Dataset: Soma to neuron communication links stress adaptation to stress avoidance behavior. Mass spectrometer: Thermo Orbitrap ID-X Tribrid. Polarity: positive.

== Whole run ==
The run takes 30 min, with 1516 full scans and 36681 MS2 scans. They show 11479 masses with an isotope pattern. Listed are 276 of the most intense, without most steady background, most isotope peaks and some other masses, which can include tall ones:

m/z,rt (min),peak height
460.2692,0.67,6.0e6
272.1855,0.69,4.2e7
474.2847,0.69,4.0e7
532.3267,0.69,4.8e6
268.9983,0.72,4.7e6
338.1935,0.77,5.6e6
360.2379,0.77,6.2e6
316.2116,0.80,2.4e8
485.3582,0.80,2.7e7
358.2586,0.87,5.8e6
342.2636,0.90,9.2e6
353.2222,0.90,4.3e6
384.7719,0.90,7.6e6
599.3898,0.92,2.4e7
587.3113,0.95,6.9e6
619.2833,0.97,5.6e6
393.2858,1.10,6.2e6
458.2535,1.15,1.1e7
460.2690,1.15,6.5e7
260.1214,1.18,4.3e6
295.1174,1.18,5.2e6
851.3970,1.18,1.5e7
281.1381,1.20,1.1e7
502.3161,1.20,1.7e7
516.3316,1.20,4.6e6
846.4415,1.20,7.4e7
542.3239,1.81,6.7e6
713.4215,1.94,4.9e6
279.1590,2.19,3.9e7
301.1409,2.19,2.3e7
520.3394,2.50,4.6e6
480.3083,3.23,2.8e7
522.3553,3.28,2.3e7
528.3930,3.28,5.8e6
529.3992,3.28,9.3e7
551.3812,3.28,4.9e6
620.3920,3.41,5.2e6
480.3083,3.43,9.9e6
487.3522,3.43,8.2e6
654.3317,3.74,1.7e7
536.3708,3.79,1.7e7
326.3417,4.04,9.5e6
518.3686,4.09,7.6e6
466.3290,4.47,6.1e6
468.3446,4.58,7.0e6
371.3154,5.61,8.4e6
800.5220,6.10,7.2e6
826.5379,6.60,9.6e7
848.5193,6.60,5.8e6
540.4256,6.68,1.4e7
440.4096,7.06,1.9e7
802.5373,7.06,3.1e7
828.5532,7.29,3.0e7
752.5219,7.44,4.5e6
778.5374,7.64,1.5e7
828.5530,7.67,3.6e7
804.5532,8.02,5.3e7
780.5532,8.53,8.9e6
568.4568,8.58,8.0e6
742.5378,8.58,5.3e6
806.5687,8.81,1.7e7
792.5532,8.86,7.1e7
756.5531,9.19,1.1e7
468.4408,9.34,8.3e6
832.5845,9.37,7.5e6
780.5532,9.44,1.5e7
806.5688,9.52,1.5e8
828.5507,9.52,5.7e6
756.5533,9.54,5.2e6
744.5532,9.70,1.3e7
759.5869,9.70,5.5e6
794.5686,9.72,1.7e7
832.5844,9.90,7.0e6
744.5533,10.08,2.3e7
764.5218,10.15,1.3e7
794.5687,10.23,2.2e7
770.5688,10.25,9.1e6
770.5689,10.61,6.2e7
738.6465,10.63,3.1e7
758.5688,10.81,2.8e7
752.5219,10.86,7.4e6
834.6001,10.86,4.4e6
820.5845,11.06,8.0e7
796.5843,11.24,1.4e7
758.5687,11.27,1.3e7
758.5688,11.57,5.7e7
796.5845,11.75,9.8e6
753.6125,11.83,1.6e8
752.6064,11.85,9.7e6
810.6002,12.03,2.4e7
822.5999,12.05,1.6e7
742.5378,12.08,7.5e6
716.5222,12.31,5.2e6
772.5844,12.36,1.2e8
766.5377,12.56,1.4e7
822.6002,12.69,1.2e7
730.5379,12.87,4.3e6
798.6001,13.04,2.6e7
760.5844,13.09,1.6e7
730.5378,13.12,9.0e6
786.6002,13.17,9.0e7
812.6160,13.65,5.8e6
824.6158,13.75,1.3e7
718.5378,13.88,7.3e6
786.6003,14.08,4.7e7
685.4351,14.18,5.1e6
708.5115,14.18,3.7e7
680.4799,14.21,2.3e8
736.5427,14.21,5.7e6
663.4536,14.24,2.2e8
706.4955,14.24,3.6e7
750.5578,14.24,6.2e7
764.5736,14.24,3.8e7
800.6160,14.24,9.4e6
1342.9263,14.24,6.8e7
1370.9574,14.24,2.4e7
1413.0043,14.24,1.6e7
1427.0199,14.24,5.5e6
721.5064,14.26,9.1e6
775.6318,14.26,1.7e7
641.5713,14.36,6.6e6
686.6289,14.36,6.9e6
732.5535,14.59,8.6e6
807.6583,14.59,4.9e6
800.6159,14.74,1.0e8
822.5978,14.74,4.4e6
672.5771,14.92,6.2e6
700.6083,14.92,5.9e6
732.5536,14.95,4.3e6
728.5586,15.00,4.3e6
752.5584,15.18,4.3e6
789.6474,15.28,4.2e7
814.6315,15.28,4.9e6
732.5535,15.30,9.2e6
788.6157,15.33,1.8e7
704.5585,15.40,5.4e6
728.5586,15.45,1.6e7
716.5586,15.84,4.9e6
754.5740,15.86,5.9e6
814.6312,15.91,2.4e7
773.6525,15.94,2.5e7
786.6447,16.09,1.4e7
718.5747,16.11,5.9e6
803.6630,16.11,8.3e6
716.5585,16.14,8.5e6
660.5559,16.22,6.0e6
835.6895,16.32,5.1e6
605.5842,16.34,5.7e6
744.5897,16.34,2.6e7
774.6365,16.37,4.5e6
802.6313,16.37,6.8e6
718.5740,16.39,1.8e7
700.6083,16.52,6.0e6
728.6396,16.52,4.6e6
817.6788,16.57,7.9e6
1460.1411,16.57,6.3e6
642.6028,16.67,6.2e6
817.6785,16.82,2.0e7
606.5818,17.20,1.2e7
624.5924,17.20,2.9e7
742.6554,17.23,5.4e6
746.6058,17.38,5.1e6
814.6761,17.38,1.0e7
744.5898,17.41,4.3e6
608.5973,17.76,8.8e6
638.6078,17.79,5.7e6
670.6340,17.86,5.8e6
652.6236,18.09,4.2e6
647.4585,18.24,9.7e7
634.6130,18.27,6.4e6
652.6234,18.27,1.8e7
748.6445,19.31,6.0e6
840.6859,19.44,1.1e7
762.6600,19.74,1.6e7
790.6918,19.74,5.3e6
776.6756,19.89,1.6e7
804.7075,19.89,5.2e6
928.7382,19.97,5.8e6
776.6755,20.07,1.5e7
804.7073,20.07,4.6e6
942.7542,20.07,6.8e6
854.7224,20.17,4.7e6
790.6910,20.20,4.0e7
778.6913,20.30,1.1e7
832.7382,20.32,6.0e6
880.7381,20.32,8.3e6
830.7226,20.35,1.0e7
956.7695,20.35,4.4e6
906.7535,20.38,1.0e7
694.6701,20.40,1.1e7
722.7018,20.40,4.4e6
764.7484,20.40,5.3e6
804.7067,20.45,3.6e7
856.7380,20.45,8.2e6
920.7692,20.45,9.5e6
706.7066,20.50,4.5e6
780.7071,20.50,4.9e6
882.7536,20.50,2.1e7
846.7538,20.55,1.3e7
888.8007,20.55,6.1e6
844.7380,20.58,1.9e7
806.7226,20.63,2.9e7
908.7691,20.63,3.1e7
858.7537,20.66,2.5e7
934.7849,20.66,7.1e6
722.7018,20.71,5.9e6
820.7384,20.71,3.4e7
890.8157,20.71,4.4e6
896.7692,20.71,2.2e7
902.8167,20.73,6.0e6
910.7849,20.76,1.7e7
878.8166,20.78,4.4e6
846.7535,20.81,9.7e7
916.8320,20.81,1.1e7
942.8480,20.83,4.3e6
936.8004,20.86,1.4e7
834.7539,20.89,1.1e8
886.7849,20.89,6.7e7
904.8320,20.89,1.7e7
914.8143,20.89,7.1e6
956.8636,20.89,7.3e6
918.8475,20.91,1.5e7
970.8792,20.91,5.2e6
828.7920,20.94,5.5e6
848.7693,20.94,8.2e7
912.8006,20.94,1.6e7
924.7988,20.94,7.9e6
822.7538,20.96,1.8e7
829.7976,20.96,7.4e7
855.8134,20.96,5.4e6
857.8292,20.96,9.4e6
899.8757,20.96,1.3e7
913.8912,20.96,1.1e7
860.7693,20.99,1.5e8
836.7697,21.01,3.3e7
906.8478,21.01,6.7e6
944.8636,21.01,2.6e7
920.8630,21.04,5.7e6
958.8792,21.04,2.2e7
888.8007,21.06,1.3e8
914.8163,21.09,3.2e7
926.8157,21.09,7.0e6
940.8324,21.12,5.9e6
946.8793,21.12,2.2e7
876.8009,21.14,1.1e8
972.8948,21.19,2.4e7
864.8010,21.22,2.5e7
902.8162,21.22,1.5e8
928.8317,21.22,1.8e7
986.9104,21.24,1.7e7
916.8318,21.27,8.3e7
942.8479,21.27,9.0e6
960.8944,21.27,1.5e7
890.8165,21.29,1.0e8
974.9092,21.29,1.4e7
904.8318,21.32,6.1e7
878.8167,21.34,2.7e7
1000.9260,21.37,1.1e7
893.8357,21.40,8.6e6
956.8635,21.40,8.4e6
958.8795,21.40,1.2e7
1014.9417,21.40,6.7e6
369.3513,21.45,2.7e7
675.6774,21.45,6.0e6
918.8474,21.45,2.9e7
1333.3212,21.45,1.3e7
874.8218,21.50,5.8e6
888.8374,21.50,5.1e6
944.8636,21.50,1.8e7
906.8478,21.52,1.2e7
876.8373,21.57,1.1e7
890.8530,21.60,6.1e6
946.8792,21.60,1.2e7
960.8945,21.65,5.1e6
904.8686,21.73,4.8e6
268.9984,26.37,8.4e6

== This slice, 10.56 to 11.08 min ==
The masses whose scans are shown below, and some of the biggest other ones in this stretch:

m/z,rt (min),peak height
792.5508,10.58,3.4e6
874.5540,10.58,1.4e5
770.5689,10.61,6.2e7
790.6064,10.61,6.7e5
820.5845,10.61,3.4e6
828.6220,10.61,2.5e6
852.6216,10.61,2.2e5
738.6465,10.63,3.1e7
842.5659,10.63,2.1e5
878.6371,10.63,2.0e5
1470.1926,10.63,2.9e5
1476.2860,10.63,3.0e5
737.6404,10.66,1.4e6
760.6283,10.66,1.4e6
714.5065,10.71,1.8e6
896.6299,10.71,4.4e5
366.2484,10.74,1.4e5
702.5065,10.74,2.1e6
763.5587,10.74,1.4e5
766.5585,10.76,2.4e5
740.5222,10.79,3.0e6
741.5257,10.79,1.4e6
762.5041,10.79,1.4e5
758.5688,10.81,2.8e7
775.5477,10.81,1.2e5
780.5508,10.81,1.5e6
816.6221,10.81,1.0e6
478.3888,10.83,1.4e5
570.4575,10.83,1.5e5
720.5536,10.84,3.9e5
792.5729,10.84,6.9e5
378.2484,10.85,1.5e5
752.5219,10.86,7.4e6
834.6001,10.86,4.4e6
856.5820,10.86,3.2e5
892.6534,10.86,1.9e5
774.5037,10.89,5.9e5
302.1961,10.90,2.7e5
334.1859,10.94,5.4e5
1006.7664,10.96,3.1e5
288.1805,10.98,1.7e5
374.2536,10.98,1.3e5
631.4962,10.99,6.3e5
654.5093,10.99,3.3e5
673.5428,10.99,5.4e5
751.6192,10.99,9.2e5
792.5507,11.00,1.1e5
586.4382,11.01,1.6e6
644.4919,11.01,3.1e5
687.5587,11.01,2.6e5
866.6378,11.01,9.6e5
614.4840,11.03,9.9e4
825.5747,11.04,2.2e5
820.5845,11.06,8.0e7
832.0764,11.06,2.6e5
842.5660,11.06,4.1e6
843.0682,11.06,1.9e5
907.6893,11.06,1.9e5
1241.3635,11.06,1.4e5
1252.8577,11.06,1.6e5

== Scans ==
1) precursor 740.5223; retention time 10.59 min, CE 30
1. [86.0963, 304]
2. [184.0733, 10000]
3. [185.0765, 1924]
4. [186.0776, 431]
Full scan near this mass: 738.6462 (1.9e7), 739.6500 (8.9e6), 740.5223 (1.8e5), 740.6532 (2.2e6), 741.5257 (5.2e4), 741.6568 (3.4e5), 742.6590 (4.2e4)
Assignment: Likely formula C41H74NO8P ([M+H]+, ion C41H75NO8P+). Estimated probability 0.93. Class: Glycerophospholipids.
Peak formulas, by exact mass: 184.0733 C5H15NO4P+

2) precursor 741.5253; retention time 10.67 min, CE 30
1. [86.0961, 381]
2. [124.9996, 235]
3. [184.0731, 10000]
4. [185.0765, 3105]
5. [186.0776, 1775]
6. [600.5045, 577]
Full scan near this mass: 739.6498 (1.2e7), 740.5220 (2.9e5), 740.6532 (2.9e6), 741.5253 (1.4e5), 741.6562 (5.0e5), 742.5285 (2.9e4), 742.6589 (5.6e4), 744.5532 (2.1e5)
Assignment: Composition C41H75NO8P+; not identified further. Estimated probability 0.95. Class: Glycerophospholipids. What was isolated is the M+1 isotope of that ion. The spectrum may be mixed.

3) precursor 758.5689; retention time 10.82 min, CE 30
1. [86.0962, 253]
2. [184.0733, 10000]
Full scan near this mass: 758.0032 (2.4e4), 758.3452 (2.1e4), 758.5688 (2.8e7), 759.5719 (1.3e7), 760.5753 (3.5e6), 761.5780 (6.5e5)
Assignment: [M+H]+ of PC 34:2, C42H80NO8P. Estimated probability 0.99.
Peak formulas, by exact mass: 184.0733 C5H15NO4P+

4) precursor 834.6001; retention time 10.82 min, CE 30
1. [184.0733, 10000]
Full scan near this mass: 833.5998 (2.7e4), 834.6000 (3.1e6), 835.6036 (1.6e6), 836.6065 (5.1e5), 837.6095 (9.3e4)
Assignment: [M+H]+ of PC 40:6, C48H84NO8P. Estimated probability 0.98.
Peak formulas, by exact mass: 184.0733 C5H15NO4P+

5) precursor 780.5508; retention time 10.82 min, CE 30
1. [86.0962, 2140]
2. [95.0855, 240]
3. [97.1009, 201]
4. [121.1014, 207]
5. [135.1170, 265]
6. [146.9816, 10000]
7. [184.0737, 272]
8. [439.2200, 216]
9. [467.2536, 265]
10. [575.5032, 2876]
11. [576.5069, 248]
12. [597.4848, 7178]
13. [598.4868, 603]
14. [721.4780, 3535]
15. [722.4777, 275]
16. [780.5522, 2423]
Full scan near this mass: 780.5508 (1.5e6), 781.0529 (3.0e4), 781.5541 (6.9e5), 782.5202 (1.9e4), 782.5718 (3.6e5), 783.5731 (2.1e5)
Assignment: Likely formula C42H80NO8P ([M+Na]+, ion C42H80NNaO8P+). Estimated probability 0.97. Class: Glycerophospholipids.
Peak formulas, by exact mass: 86.0962 C5H12N+; 146.9816 C2H5NaO4P+; 575.5032 C37H67O4+; 721.4780 C39H71NaO8P+; 780.5522 C42H80NNaO8P+ precursor

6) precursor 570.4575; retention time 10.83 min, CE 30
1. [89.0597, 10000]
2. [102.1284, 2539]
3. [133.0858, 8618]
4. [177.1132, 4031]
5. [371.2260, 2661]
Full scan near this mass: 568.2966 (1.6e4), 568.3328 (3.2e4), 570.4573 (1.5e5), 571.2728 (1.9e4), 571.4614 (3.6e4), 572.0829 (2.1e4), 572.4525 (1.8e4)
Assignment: Composition C29H64NO9+; not identified further. Estimated probability 0.97. Class: Organooxygen compounds.
Peak formulas, by exact mass: 89.0597 C4H9O2+; 133.0858 C6H13O3+; 371.2260 C16H35O9+

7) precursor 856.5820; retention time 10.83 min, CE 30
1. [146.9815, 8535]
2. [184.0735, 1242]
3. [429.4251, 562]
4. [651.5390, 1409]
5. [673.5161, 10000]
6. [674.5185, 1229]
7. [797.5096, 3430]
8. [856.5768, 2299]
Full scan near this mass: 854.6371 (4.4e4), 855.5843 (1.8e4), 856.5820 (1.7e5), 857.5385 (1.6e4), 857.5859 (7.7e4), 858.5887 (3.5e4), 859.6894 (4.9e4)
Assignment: Appears at about the same time as scan 4, and the two masses fit one molecule, C48H84NO8P, as [M+H]+ there and [M+Na]+ here. So this ion is probably C48H84NNaO8P+.
Peak formulas, by exact mass: 146.9815 C2H5NaO4P+; 797.5096 C45H75NaO8P+; 856.5768 C48H84NNaO8P+ precursor

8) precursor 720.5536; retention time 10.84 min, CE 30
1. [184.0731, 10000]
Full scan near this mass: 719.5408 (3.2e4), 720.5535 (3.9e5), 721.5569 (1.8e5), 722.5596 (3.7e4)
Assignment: phosphatidylcholine; PC 31:0; C39H78NO8P; [M+H]+. Sum composition; the individual chains are not resolved.
Peak formulas, by exact mass: 184.0731 C5H15NO4P+

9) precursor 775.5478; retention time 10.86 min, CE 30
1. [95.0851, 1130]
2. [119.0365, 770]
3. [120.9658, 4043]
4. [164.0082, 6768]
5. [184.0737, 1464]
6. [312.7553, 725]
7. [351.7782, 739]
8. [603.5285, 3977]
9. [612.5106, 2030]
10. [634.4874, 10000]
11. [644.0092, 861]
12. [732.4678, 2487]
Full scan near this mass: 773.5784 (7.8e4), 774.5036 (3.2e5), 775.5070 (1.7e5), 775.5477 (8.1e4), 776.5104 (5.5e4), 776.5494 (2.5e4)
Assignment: Ion formula probably C42H80O10P+. The spectrum may be mixed.

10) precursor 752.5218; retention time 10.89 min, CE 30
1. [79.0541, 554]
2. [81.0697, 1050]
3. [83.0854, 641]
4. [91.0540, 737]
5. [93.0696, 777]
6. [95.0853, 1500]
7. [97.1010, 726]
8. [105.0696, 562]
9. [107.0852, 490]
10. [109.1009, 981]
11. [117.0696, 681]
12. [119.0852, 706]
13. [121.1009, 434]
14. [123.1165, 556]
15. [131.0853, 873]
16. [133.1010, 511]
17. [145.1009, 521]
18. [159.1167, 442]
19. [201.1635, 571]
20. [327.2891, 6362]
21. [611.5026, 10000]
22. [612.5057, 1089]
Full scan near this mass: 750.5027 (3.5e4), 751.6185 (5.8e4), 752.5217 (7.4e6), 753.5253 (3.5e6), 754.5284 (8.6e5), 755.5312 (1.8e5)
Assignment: Fragments are those of a phosphatidylethanolamine. Mass fits PE 37:5, C42H74NO8P, as [M+H]+. Sum composition; the individual chains are not resolved.
Peak formulas, by exact mass: 79.0541 C6H7+; 81.0697 C6H9+; 83.0854 C6H11+; 91.0540 C7H7+; 93.0696 C7H9+; 95.0853 C7H11+; 97.1010 C7H13+; 105.0696 C8H9+; 107.0852 C8H11+; 109.1009 C8H13+; 117.0696 C9H9+; 119.0852 C9H11+; 121.1009 C9H13+; 123.1165 C9H15+; 131.0853 C10H11+; 133.1010 C10H13+; 145.1009 C11H13+; 159.1167 C12H15+; 201.1635 C15H21+; 327.2891 C20H39O3+; 611.5026 C40H67O4+

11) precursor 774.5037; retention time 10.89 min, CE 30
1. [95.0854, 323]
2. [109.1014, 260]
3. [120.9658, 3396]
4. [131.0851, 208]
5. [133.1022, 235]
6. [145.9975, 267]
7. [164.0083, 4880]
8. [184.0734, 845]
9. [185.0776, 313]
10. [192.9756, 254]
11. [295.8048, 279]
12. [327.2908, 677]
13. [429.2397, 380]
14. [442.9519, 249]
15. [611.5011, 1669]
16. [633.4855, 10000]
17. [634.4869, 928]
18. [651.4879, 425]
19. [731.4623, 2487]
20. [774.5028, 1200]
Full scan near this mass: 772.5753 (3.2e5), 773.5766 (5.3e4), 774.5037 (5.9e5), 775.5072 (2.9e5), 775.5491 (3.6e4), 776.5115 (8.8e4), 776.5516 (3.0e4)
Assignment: Comes out with scan 10, and together they fit one molecule, C42H74NO8P, as [M+H]+ there and [M+Na]+ here. The ion is then C42H74NNaO8P+.
Peak formulas, by exact mass: 164.0083 C2H8NNaO4P+; 651.4879 C40H69NaO3P+; 731.4623 C40H69NaO8P+; 774.5028 C42H74NNaO8P+ precursor

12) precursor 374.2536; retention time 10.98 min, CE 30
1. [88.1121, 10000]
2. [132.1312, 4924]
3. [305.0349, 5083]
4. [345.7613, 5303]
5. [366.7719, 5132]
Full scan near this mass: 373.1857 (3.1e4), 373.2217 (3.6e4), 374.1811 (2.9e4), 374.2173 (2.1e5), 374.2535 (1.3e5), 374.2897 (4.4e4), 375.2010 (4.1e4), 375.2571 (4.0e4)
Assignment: Ion formula probably C19H36NO6+. A better scan would help confirm this. Much of the strong signal is not assigned to this ion. The spectrum may be mixed.

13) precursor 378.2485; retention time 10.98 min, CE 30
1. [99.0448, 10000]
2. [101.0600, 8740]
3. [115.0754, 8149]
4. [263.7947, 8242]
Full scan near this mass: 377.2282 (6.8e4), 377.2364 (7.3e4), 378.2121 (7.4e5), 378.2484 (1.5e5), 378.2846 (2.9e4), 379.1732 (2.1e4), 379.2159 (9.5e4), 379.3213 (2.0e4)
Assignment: Ion formula probably C18H36NO7+. A better scan would help confirm this. Estimated probability 0.76. The spectrum may be mixed.
Peak formulas, by exact mass: 99.0448 C5H7O2+; 101.0600 C5H9O2+; 115.0754 C6H11O2+

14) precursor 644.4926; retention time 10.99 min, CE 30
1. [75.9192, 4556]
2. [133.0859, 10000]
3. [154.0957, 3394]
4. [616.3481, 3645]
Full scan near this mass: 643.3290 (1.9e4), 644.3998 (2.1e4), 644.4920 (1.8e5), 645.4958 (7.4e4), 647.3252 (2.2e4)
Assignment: Ion formula probably C32H70NO11+. A better scan would help confirm this. Much of the strong signal is not assigned to this ion.

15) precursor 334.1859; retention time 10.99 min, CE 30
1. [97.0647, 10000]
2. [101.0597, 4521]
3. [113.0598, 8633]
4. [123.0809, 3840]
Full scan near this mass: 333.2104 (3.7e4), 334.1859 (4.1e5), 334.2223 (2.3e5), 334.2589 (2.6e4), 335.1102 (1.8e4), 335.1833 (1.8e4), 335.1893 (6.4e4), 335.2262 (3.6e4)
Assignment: Ion formula probably C15H28NO7+. Estimated probability 0.83.
Peak formulas, by exact mass: 97.0647 C6H9O+; 101.0597 C5H9O2+; 113.0598 C6H9O2+; 123.0809 C8H11O+

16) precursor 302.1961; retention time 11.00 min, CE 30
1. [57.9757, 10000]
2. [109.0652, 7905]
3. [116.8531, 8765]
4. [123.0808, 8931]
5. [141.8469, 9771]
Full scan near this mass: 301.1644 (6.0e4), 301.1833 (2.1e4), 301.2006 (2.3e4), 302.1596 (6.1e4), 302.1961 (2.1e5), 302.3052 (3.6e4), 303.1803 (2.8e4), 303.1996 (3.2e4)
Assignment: Ion formula probably C15H28NO5+. Much of the strong signal is not assigned to this ion.

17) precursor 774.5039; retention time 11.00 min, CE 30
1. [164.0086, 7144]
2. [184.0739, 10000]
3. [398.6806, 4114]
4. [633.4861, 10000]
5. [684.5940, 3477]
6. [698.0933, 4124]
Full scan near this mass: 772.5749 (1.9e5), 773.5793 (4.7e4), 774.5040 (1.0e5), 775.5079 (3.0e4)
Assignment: Appears at about the same time as scan 10, and together they fit one molecule, C42H74NO8P, as [M+H]+ there and [M+Na]+ here. The ion is then C42H74NNaO8P+.
Peak formulas, by exact mass: 164.0086 C2H8NNaO4P+

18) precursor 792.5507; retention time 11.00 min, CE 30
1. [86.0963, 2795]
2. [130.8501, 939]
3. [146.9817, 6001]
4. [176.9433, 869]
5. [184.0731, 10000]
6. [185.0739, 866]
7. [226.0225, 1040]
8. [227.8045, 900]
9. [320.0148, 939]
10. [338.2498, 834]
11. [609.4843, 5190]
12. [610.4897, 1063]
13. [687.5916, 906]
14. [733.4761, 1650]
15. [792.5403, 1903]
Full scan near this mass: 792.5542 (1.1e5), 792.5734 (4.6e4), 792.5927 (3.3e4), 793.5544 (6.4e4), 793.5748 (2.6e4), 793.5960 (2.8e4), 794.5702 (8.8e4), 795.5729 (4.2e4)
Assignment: Ion formula probably C45H79NO8P+.
Peak formulas, by exact mass: 86.0963 C5H12N+; 184.0731 C5H15NO4P+; 609.4843 C33H70O7P+; 687.5916 C44H79O5+

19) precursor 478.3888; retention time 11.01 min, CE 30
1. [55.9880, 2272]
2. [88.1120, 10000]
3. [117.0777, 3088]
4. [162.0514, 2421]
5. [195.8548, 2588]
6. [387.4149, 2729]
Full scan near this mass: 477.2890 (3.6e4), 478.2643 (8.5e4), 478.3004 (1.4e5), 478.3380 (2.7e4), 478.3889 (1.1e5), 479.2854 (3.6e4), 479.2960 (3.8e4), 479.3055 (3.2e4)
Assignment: Ion formula probably C29H52NO4+. Estimated probability 0.65. The spectrum may be mixed.
Peak formulas, by exact mass: 88.1120 C5H14N+

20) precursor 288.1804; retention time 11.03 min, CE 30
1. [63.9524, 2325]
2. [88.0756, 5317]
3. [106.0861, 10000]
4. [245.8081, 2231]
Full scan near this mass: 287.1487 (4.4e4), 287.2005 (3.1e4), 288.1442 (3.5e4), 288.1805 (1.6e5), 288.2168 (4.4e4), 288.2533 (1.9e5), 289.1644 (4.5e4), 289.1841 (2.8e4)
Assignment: Ion formula probably C14H26NO5+. Estimated probability 0.85. The spectrum may be mixed.
Peak formulas, by exact mass: 88.0756 C4H10NO+; 106.0861 C4H12NO2+

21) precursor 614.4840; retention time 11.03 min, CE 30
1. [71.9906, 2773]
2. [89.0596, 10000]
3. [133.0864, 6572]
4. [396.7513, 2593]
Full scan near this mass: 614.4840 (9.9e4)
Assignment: Likely formula C31H64O10 ([M+NH4]+, ion C31H68NO10+). Estimated probability 0.72.
Ranked candidates for C31H64O10 [M+NH4]+: CCCCCCCCCCCCCOCCOCCOCCOCCOCCOCCOCCOCCOCCO: 0.18; none of these: 0.82
Peak formulas, by exact mass: 89.0596 C4H9O2+; 133.0864 C6H13O3+

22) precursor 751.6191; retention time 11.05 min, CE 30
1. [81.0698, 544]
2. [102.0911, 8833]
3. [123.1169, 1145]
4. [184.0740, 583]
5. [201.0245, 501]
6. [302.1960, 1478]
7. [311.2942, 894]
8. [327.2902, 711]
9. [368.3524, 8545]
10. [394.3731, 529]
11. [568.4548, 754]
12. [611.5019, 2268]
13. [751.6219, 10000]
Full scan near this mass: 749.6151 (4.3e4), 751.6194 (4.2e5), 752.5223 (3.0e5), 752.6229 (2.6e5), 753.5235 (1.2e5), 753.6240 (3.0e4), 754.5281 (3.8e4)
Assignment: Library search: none. No confident formula. Small ions: 123.1169 C9H15+, 102.0911 C5H12NO+, 81.0698 C6H9+.

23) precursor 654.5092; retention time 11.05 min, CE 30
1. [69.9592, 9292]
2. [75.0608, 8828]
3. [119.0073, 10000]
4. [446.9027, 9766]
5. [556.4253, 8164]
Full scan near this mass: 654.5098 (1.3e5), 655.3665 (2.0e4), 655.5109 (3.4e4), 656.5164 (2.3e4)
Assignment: Ion formula probably C41H68NO5+. A better scan would help confirm this. Much of the strong signal is not assigned to this ion.

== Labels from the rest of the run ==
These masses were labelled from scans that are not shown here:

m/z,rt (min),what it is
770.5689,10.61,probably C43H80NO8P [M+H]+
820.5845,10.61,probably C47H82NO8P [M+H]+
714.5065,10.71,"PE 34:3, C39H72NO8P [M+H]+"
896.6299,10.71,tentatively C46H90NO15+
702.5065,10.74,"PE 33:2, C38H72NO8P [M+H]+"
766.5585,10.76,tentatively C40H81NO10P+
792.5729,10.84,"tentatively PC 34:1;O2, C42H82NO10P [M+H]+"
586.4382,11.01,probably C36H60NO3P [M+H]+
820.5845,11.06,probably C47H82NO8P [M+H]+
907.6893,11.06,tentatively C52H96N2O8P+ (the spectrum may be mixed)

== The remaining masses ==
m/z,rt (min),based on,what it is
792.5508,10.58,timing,probably [M+Na]+ of the molecule that gives 770.5689 (C43H80NO8P)
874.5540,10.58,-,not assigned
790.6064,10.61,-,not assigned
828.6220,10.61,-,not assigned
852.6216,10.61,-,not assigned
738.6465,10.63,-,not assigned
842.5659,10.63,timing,probably [M+Na]+ of the molecule that gives 820.5845 (C47H82NO8P)
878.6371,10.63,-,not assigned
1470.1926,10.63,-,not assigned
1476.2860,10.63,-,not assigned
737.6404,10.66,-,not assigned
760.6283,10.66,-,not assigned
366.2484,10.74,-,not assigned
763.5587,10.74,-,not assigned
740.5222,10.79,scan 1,probably C41H74NO8P [M+H]+
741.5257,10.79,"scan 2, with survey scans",probably an isotope peak of 740.5222
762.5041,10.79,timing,probably [M+Na]+ of the molecule that gives 740.5222 (C41H74NO8P)
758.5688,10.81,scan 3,"PC 34:2, C42H80NO8P [M+H]+"
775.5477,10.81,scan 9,tentatively C42H80O10P+ (the spectrum may be mixed)
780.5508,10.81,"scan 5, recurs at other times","probably C42H80NO8P [M+Na]+ (perhaps background, or a peak's tail)"
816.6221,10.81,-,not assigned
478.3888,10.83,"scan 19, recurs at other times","tentatively C29H52NO4+ (the spectrum may be mixed) (perhaps background, or a peak's tail)"
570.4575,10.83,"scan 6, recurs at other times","C29H64NO9+ (perhaps background, or a peak's tail)"
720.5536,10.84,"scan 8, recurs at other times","PC 31:0, C39H78NO8P [M+H]+ (perhaps background, or a peak's tail)"
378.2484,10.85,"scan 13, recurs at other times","tentatively C18H36NO7+ (the spectrum may be mixed) (perhaps background, or a peak's tail)"
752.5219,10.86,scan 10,"PE 37:5, C42H74NO8P [M+H]+"
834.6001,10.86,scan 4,"PC 40:6, C48H84NO8P [M+H]+"
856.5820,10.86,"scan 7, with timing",probably [M+Na]+ of the molecule that gives 834.6001 (PC 40:6)
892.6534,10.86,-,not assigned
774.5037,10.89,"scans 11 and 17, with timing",probably [M+Na]+ of the molecule that gives 752.5219 (PE 37:5)
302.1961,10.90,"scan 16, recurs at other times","tentatively C15H28NO5+ (the spectrum may be mixed) (perhaps background, or a peak's tail)"
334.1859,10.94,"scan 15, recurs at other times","tentatively C15H28NO7+ (perhaps background, or a peak's tail)"
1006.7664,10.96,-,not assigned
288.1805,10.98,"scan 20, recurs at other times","tentatively C14H26NO5+ (the spectrum may be mixed) (perhaps background, or a peak's tail)"
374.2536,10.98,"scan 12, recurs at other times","tentatively C19H36NO6+ (the spectrum may be mixed) (perhaps background, or a peak's tail)"
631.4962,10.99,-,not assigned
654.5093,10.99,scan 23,tentatively C41H68NO5+ (the spectrum may be mixed)
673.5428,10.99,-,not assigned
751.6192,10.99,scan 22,not assigned
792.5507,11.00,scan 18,tentatively C45H79NO8P+
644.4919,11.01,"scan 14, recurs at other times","tentatively C32H70NO11+ (the spectrum may be mixed) (perhaps background, or a peak's tail)"
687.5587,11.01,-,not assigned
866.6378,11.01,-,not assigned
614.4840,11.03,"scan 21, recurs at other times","probably C31H64O10 [M+NH4]+ (perhaps background, or a peak's tail)"
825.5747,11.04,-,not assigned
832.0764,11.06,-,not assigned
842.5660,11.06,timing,probably [M+Na]+ of the molecule that gives 820.5845 (C47H82NO8P)
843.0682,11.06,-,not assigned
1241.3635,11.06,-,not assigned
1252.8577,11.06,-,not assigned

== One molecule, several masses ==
- At 10.61 min, 2 masses probably come from one molecule, C43H80NO8P: 770.5689 [M+H]+ and 792.5508 [M+Na]+.
- At 10.61 min, 2 masses probably come from one molecule, C47H82NO8P: 820.5845 [M+H]+ and 842.5659 [M+Na]+.
- At 10.79 min, 2 masses probably come from one molecule, C41H74NO8P: 740.5222 [M+H]+ and 762.5041 [M+Na]+.
- At 10.86 min, 2 masses probably come from one molecule, PE 37:5 (C42H74NO8P): 752.5219 [M+H]+ and 774.5037 [M+Na]+.
- At 10.86 min, 2 masses probably come from one molecule, PC 40:6 (C48H84NO8P): 834.6001 [M+H]+ and 856.5820 [M+Na]+.
- At 11.06 min, 2 masses probably come from one molecule, C47H82NO8P: 820.5845 [M+H]+ and 842.5660 [M+Na]+.